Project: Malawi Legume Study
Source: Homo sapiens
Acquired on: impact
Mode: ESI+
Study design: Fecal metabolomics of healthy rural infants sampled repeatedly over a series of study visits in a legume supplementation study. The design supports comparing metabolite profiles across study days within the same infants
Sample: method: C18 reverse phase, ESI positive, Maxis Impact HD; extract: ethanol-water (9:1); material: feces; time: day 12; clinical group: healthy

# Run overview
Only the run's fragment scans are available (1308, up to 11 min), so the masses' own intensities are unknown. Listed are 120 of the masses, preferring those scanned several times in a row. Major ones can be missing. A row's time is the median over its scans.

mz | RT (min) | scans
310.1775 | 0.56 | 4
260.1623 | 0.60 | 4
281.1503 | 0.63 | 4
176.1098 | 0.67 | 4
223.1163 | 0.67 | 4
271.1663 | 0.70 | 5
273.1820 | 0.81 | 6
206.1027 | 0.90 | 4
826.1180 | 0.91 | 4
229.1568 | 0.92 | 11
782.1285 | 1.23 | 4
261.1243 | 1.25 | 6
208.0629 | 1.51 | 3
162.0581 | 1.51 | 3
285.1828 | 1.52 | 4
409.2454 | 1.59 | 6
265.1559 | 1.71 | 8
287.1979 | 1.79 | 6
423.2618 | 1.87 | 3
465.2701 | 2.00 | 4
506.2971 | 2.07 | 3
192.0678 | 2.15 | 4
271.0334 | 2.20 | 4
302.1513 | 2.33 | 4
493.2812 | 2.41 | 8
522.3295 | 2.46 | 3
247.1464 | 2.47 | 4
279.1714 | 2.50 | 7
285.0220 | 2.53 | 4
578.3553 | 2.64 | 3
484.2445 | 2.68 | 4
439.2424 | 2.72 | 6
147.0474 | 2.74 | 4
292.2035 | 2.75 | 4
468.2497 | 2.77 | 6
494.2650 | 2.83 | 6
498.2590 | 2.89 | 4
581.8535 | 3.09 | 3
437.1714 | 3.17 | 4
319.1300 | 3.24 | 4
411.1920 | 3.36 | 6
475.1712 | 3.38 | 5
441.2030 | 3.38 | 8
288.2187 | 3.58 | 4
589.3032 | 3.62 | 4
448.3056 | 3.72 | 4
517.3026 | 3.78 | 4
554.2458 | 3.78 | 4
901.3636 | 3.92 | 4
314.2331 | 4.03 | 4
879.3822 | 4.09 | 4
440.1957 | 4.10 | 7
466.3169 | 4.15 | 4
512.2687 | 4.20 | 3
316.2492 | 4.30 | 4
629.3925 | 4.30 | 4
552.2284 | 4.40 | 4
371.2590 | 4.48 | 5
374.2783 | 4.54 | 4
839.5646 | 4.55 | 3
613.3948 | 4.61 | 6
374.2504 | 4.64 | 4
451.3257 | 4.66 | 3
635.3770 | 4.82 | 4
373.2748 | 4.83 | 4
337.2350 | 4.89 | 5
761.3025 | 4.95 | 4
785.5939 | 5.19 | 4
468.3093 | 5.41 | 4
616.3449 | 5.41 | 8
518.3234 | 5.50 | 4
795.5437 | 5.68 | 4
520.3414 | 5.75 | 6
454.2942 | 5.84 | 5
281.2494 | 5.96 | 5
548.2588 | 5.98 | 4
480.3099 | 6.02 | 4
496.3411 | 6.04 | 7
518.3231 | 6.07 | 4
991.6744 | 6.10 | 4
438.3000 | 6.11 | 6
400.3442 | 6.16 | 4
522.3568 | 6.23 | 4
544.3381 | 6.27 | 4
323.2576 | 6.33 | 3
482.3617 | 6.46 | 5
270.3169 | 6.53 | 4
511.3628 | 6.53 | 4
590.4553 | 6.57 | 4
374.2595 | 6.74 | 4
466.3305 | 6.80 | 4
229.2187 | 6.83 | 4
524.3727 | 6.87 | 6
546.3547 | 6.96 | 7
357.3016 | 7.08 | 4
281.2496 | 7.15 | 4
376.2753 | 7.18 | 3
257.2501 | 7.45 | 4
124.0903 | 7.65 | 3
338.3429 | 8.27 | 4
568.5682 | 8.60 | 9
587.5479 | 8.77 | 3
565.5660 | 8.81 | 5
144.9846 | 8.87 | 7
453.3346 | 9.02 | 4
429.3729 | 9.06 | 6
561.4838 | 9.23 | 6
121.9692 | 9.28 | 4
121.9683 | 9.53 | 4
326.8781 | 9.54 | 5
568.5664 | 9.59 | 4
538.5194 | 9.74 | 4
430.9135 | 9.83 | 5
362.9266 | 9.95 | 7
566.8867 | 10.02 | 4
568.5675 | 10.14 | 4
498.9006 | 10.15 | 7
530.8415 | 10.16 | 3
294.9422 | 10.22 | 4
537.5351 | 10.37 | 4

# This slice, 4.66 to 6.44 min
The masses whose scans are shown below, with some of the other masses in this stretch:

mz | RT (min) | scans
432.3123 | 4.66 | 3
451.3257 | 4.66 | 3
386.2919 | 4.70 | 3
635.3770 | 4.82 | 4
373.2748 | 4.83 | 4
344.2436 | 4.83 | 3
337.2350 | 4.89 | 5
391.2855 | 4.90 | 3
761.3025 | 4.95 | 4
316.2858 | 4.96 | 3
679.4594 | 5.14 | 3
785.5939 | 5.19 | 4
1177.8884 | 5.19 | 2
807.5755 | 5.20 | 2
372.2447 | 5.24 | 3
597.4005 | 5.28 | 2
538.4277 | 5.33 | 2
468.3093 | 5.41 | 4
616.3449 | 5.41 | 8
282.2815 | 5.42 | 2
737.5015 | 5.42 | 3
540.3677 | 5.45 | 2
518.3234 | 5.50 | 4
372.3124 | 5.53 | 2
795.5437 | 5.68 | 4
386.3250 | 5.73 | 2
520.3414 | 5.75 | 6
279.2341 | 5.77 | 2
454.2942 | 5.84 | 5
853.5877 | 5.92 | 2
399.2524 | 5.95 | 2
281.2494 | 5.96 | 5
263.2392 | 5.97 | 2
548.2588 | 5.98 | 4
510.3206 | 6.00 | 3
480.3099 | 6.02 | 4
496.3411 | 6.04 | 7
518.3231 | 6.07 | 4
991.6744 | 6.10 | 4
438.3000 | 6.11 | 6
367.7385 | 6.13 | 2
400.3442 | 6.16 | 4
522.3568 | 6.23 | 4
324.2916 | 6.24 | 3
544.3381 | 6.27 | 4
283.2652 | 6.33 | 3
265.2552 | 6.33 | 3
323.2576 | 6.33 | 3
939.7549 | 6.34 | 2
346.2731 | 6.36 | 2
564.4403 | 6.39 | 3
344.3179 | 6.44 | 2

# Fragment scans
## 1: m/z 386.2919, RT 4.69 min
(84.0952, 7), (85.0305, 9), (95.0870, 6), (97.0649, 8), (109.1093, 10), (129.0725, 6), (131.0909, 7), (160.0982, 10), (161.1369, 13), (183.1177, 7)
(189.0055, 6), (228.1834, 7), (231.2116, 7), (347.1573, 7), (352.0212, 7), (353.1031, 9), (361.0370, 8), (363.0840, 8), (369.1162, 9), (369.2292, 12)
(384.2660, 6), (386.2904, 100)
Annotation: Best ion formula, uncertain: C21H40NO5+. A better scan would help confirm this.

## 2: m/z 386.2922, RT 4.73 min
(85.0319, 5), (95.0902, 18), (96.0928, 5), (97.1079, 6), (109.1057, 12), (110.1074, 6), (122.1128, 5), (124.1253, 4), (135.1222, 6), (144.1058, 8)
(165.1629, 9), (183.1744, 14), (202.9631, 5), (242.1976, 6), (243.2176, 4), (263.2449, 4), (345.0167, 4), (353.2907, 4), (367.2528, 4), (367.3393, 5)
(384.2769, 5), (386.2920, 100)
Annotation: Best ion formula, uncertain: C21H40NO5+. A better scan would help confirm this.

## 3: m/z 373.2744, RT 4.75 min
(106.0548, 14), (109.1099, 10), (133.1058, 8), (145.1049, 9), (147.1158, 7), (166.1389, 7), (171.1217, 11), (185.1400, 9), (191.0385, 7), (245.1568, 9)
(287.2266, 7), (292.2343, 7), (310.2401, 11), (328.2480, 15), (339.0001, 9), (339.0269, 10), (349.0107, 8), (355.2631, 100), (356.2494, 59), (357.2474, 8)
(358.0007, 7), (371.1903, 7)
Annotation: Best ion formula, uncertain: C24H37O3+.

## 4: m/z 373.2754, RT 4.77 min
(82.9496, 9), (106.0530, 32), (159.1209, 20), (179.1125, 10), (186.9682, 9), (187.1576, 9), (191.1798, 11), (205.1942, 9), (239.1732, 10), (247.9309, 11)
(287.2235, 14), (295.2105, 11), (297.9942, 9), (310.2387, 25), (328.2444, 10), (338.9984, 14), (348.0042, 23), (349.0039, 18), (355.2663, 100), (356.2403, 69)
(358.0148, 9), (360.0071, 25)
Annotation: Best ion formula, uncertain: C24H37O3+. Some main peaks are unassigned, so the spectrum may be mixed.

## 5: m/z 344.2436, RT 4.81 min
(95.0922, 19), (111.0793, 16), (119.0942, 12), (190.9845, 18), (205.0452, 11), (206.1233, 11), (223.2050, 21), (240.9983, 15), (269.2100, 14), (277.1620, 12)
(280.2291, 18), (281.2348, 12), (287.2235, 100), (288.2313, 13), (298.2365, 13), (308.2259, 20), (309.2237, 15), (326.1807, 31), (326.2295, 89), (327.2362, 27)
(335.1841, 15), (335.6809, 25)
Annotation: Composition C18H34NO5+; not identified further.

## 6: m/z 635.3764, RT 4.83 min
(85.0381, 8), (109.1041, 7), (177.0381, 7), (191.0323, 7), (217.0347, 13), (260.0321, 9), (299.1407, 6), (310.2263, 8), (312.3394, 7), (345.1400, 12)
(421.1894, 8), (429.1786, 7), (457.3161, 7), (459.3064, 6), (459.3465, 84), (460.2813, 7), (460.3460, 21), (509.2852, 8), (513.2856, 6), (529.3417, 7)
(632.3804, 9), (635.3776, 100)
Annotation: C33H56NaO10+; most likely C33H56O10 as [M+Na]+. No structure assigned. A better scan would help confirm this.
Peak assignments:
191.0323: C8H8NaO4+
217.0347: C8H9O7+
429.1786: C20H29O10+
459.3064: C26H44NaO5+
635.3776: C33H56NaO10+ precursor

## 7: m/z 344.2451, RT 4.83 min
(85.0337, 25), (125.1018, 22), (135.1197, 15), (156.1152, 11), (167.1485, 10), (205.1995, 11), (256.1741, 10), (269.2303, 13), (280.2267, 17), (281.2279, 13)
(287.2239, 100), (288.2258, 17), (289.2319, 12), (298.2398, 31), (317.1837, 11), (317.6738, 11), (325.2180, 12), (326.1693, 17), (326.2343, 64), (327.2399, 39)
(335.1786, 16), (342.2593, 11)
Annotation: Best ion formula, uncertain: C18H34NO5+.
Peak assignments:
280.2267: C17H30NO2+ (CH2O2 + H2O lost)
287.2239: C16H31O4+ (C2H3NO lost)
298.2398: C17H32NO3+ (CH2O2 lost)
326.2343: C18H32NO4+ (H2O lost)

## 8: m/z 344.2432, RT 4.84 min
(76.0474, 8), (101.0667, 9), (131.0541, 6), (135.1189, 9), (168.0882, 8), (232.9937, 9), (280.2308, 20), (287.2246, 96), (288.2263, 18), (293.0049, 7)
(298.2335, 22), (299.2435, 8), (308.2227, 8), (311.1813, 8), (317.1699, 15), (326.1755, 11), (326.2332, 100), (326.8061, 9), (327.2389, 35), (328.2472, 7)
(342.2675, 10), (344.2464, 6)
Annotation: C18H34NO5+; most likely C18H33NO5 as [M+H]+. No structure assigned. Some main peaks are unassigned, so the spectrum may be mixed.

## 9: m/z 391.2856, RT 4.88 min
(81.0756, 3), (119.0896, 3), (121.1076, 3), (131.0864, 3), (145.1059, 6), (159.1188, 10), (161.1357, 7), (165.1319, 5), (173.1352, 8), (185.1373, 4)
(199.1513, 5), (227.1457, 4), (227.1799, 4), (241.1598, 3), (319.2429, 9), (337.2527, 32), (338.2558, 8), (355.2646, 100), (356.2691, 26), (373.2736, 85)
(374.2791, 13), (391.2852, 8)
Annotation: Likely cholic acid, CC(CCC(=O)O)C1CCC2C3C(O)CC4CC(O)CCC4(C)C3CC(O)C12C or a close isomer (C24H40O5, [M+H-H2O]+). Class: Steroids and steroid derivatives.
Peak assignments:
227.1799: C17H23+
319.2429: C24H31+
337.2527: C24H33O+ (3 H2O lost)
355.2646: C24H35O2+ (2 H2O lost)
373.2736: C24H37O3+ (H2O lost)
391.2852: C24H39O4+ precursor
Structure candidates, most likely first:
0.35 cholic acid, CC(CCC(=O)O)C1CCC2C3C(O)CC4CC(O)CCC4(C)C3CC(O)C12C as [M+H-H2O]+
0.04 CC(CCC(=O)O)C1CCC2C3CCC4CC(O)CCC4(C)C34OC4CC12C as [M+H]+
0.04 3beta-Hydroxy-11-oxo-5beta-cholan-24-oic Acid, CC(CCC(=O)O)C1CCC2C3CCC4CC(O)CCC4(C)C3C(=O)CC12C as [M+H]+
0.04 CC(CCC(=O)O)C1CCC2C3C(O)CC4CC(O)CCC4(C)C3C(O)CC12C as [M+H-H2O]+
0.04 3alpha,12alpha,15alpha-Trihydroxy-5beta-cholan-24-oic Acid, CC(CCC(=O)O)C1CC(O)C2C3CCC4CC(O)CCC4(C)C3CC(O)C12C as [M+H-H2O]+
0.49 something else

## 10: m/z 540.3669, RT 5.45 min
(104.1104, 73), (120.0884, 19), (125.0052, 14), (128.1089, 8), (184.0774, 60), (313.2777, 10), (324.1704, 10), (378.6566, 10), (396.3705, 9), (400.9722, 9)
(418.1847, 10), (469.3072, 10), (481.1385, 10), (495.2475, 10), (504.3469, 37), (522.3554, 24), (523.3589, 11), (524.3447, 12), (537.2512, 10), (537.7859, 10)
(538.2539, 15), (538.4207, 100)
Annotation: Best ion formula, uncertain: C26H55NO8P+.

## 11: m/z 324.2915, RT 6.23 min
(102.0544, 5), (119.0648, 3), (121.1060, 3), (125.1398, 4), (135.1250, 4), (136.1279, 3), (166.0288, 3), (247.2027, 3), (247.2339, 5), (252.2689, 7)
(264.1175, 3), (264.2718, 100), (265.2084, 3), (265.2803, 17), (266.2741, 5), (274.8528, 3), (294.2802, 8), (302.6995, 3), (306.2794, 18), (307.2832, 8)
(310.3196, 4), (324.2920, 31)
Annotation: Composition C20H38NO2+; not identified further. Some main peaks are unassigned, so the spectrum may be mixed.

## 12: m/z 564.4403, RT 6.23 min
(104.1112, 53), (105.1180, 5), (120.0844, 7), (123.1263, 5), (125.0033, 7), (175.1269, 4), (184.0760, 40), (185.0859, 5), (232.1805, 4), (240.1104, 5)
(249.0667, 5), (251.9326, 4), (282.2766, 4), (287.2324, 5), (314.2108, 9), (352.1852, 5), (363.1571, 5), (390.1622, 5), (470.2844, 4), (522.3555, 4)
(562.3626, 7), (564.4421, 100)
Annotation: Composition C30H63NO6P+; not identified further.

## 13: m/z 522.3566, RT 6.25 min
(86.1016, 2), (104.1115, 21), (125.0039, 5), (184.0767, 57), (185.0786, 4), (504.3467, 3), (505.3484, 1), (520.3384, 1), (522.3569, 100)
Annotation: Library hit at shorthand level: LPC 18:1 | C26H52NO7P | [M+H]+. Class: lysophosphatidylcholine.
Peak assignments:
184.0767: C12H10NO+
504.3467: C26H51NO6P+ (H2O lost)
522.3569: C26H53NO7P+ precursor

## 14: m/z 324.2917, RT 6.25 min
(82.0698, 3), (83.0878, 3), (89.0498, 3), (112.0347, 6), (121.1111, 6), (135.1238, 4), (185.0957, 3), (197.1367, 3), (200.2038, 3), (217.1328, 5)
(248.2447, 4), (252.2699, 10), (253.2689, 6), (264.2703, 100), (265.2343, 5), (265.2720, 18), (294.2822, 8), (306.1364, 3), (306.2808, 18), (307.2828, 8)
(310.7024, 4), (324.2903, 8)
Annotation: Composition C20H38NO2+; not identified further. A better scan would help confirm this.
Peak assignments:
252.2699: C17H34N+ (C3H4O2 lost)
264.2703: C18H34N+ (C2H4O2 lost)
306.2808: C20H36NO+ (H2O lost)
324.2903: C20H38NO2+ precursor

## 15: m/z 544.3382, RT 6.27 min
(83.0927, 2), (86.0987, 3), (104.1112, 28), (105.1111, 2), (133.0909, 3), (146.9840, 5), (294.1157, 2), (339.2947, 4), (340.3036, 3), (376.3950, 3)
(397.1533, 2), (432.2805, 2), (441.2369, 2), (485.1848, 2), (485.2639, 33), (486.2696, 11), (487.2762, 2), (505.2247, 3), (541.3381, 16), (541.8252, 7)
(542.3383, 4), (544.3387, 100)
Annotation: Elutes with scan 13, and together they fit one molecule, C26H52NO7P, as [M+H]+ there and [M+Na]+ here. Probably LPC 18:1, C26H52NO7P, as [M+Na]+.

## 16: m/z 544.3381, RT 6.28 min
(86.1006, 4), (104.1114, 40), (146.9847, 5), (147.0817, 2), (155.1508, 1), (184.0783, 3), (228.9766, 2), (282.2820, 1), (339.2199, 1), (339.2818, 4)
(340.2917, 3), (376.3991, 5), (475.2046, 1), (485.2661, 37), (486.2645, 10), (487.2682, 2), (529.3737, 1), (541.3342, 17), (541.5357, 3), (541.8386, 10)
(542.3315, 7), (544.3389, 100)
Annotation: Appears at about the same time as scan 13, and the two masses fit one molecule, C26H52NO7P, as [M+H]+ there and [M+Na]+ here. The ion is then C26H52NNaO7P+.

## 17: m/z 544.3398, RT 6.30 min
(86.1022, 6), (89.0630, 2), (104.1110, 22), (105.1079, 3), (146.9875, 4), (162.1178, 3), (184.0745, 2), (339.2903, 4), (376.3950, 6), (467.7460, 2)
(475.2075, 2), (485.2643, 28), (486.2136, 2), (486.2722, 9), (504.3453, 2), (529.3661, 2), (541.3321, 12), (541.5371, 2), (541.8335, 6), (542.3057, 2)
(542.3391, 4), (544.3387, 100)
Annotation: Appears at about the same time as scan 13, and together they fit one molecule, C26H52NO7P, as [M+H]+ there and [M+Na]+ here. So this ion is probably C26H52NNaO7P+.

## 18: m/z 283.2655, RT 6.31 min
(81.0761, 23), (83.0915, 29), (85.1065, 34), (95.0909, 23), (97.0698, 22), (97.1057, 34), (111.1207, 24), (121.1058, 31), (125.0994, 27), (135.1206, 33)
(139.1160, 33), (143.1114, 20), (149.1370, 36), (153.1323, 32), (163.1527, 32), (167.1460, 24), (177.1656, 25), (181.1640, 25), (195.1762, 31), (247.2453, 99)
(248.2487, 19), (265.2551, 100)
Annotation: Composition C18H35O2+; not identified further. A better scan would help confirm this. Some main peaks are unassigned, so the spectrum may be mixed.

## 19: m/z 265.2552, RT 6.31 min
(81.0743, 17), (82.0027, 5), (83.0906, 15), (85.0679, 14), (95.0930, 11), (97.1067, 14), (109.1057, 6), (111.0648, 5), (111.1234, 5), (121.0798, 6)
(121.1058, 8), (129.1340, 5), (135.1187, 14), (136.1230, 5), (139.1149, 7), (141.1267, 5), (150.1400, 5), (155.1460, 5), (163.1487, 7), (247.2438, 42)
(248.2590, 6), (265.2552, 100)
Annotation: Precursor loses H2O to 247.2438. Low-mass fragments fit 163.1487 C12H19+. No formula scored well. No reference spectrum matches.

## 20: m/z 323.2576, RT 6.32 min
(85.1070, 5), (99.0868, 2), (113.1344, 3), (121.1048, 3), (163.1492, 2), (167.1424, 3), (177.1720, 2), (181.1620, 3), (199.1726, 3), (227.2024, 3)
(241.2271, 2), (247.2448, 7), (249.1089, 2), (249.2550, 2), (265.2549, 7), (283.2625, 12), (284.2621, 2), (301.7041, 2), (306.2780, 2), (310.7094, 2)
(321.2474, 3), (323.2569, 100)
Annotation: Composition C20H35O3+; not identified further.

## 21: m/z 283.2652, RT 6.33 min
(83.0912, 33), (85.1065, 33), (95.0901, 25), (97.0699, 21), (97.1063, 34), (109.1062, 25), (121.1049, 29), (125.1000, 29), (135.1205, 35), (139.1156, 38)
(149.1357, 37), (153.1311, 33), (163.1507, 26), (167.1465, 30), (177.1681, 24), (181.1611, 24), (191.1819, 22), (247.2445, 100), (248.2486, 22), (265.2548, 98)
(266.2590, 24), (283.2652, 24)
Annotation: Composition C18H35O2+; not identified further. A better scan would help confirm this. Some main peaks are unassigned, so the spectrum may be mixed.

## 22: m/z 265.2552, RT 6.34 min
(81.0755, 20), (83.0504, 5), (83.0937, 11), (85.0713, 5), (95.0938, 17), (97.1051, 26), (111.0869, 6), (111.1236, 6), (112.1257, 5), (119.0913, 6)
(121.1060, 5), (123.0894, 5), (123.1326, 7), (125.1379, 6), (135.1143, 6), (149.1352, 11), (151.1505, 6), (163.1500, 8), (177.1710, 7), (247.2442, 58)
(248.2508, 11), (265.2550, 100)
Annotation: Composition C18H33O+; not identified further. A better scan would help confirm this.

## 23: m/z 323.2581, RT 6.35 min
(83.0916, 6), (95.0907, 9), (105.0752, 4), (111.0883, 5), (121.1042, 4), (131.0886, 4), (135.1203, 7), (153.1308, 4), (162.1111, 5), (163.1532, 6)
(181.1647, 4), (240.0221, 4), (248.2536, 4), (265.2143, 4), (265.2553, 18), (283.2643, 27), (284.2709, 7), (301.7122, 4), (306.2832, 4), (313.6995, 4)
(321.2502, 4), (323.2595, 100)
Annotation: Composition C20H35O3+; not identified further.

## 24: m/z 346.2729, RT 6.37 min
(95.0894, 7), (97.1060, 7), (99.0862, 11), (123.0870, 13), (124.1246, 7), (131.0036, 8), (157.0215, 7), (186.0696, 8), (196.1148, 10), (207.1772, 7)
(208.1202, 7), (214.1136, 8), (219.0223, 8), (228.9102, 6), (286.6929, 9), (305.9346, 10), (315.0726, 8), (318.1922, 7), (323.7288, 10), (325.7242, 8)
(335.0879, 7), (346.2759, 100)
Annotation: Best ion formula, uncertain: C22H36NO2+. A better scan would help confirm this.

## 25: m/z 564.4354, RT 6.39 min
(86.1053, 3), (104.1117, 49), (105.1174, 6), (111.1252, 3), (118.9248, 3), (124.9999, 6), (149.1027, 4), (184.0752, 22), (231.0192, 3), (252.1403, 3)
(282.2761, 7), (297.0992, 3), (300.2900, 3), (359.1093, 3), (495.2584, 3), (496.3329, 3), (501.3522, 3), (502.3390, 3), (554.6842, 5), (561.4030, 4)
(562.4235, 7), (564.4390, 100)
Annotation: Composition C30H63NO6P+; not identified further. A better scan would help confirm this.

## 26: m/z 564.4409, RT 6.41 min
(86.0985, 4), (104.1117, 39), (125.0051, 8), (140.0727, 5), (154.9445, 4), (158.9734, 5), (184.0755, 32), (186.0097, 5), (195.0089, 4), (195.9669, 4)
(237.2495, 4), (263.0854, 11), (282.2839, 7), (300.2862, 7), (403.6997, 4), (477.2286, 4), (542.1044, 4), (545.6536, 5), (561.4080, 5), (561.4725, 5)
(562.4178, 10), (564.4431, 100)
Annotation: Composition C30H63NO6P+; not identified further.

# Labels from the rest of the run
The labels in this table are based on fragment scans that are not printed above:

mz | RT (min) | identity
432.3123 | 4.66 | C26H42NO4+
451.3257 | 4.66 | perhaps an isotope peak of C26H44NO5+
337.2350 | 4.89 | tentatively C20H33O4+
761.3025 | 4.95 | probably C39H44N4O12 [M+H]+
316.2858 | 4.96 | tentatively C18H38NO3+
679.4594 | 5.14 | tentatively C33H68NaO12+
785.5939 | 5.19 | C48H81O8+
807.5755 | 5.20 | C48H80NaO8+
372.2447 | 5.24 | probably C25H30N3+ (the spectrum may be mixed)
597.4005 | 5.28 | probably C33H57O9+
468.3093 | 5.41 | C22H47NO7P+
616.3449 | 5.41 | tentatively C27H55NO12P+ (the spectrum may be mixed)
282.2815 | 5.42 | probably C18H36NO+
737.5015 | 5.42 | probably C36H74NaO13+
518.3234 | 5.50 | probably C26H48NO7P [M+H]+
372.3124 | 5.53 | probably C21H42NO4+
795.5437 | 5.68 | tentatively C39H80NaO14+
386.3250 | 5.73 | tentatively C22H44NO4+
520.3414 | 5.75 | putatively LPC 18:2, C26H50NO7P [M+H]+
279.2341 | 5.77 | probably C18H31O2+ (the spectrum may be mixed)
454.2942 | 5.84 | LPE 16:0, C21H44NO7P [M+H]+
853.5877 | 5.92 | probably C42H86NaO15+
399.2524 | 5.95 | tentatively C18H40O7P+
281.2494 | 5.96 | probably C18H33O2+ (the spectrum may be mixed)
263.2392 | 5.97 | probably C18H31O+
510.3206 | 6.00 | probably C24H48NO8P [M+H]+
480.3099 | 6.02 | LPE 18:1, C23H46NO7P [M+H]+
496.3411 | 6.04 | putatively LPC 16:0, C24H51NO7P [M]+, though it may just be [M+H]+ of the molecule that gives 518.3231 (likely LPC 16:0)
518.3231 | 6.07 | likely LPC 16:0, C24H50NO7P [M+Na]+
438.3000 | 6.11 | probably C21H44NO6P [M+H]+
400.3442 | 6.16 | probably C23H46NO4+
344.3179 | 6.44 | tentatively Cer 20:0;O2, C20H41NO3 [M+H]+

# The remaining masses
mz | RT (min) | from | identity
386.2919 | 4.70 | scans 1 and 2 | tentatively C21H40NO5+
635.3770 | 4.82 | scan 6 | probably C33H56O10 [M+Na]+
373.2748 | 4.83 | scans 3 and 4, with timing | probably [M+H-2H2O]+ of the molecule that gives 391.2855 (likely cholic acid or an isomer)
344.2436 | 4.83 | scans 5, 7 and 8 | probably C18H33NO5 [M+H]+ (the spectrum may be mixed)
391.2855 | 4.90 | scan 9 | likely cholic acid or an isomer, C24H40O5 [M+H-H2O]+
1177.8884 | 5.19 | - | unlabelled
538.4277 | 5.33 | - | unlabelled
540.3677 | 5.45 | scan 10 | tentatively C26H55NO8P+
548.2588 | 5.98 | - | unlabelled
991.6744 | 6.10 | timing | probably [2M+H]+ of the molecule that gives 518.3231 (likely LPC 16:0)
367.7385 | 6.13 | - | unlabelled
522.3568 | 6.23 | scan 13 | putatively LPC 18:1, C26H52NO7P [M+H]+
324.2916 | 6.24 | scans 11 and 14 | probably C20H38NO2+ (the spectrum may be mixed)
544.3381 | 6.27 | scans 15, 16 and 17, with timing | probably [M+Na]+ of the molecule that gives 522.3568 (putatively LPC 18:1)
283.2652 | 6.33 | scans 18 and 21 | probably C18H35O2+ (the spectrum may be mixed)
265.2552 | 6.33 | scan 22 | probably C18H33O+
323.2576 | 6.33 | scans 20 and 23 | probably C20H35O3+
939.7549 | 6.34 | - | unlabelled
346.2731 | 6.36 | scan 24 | tentatively C22H36NO2+
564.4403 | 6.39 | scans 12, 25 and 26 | probably C30H63NO6P+

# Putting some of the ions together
- At 4.90 min, 2 masses probably come from one molecule, likely cholic acid or an isomer (C24H40O5): 391.2855 [M+H-H2O]+ and 373.2748 [M+H-2H2O]+.
- At 6.07 min, 2 masses probably come from one molecule, likely LPC 16:0 (C24H50NO7P): 518.3231 [M+Na]+ and 991.6744 [2M+H]+.
- At 6.23 min, 2 masses probably come from one molecule, putatively LPC 18:1 (C26H52NO7P): 522.3568 [M+H]+ and 544.3381 [M+Na]+.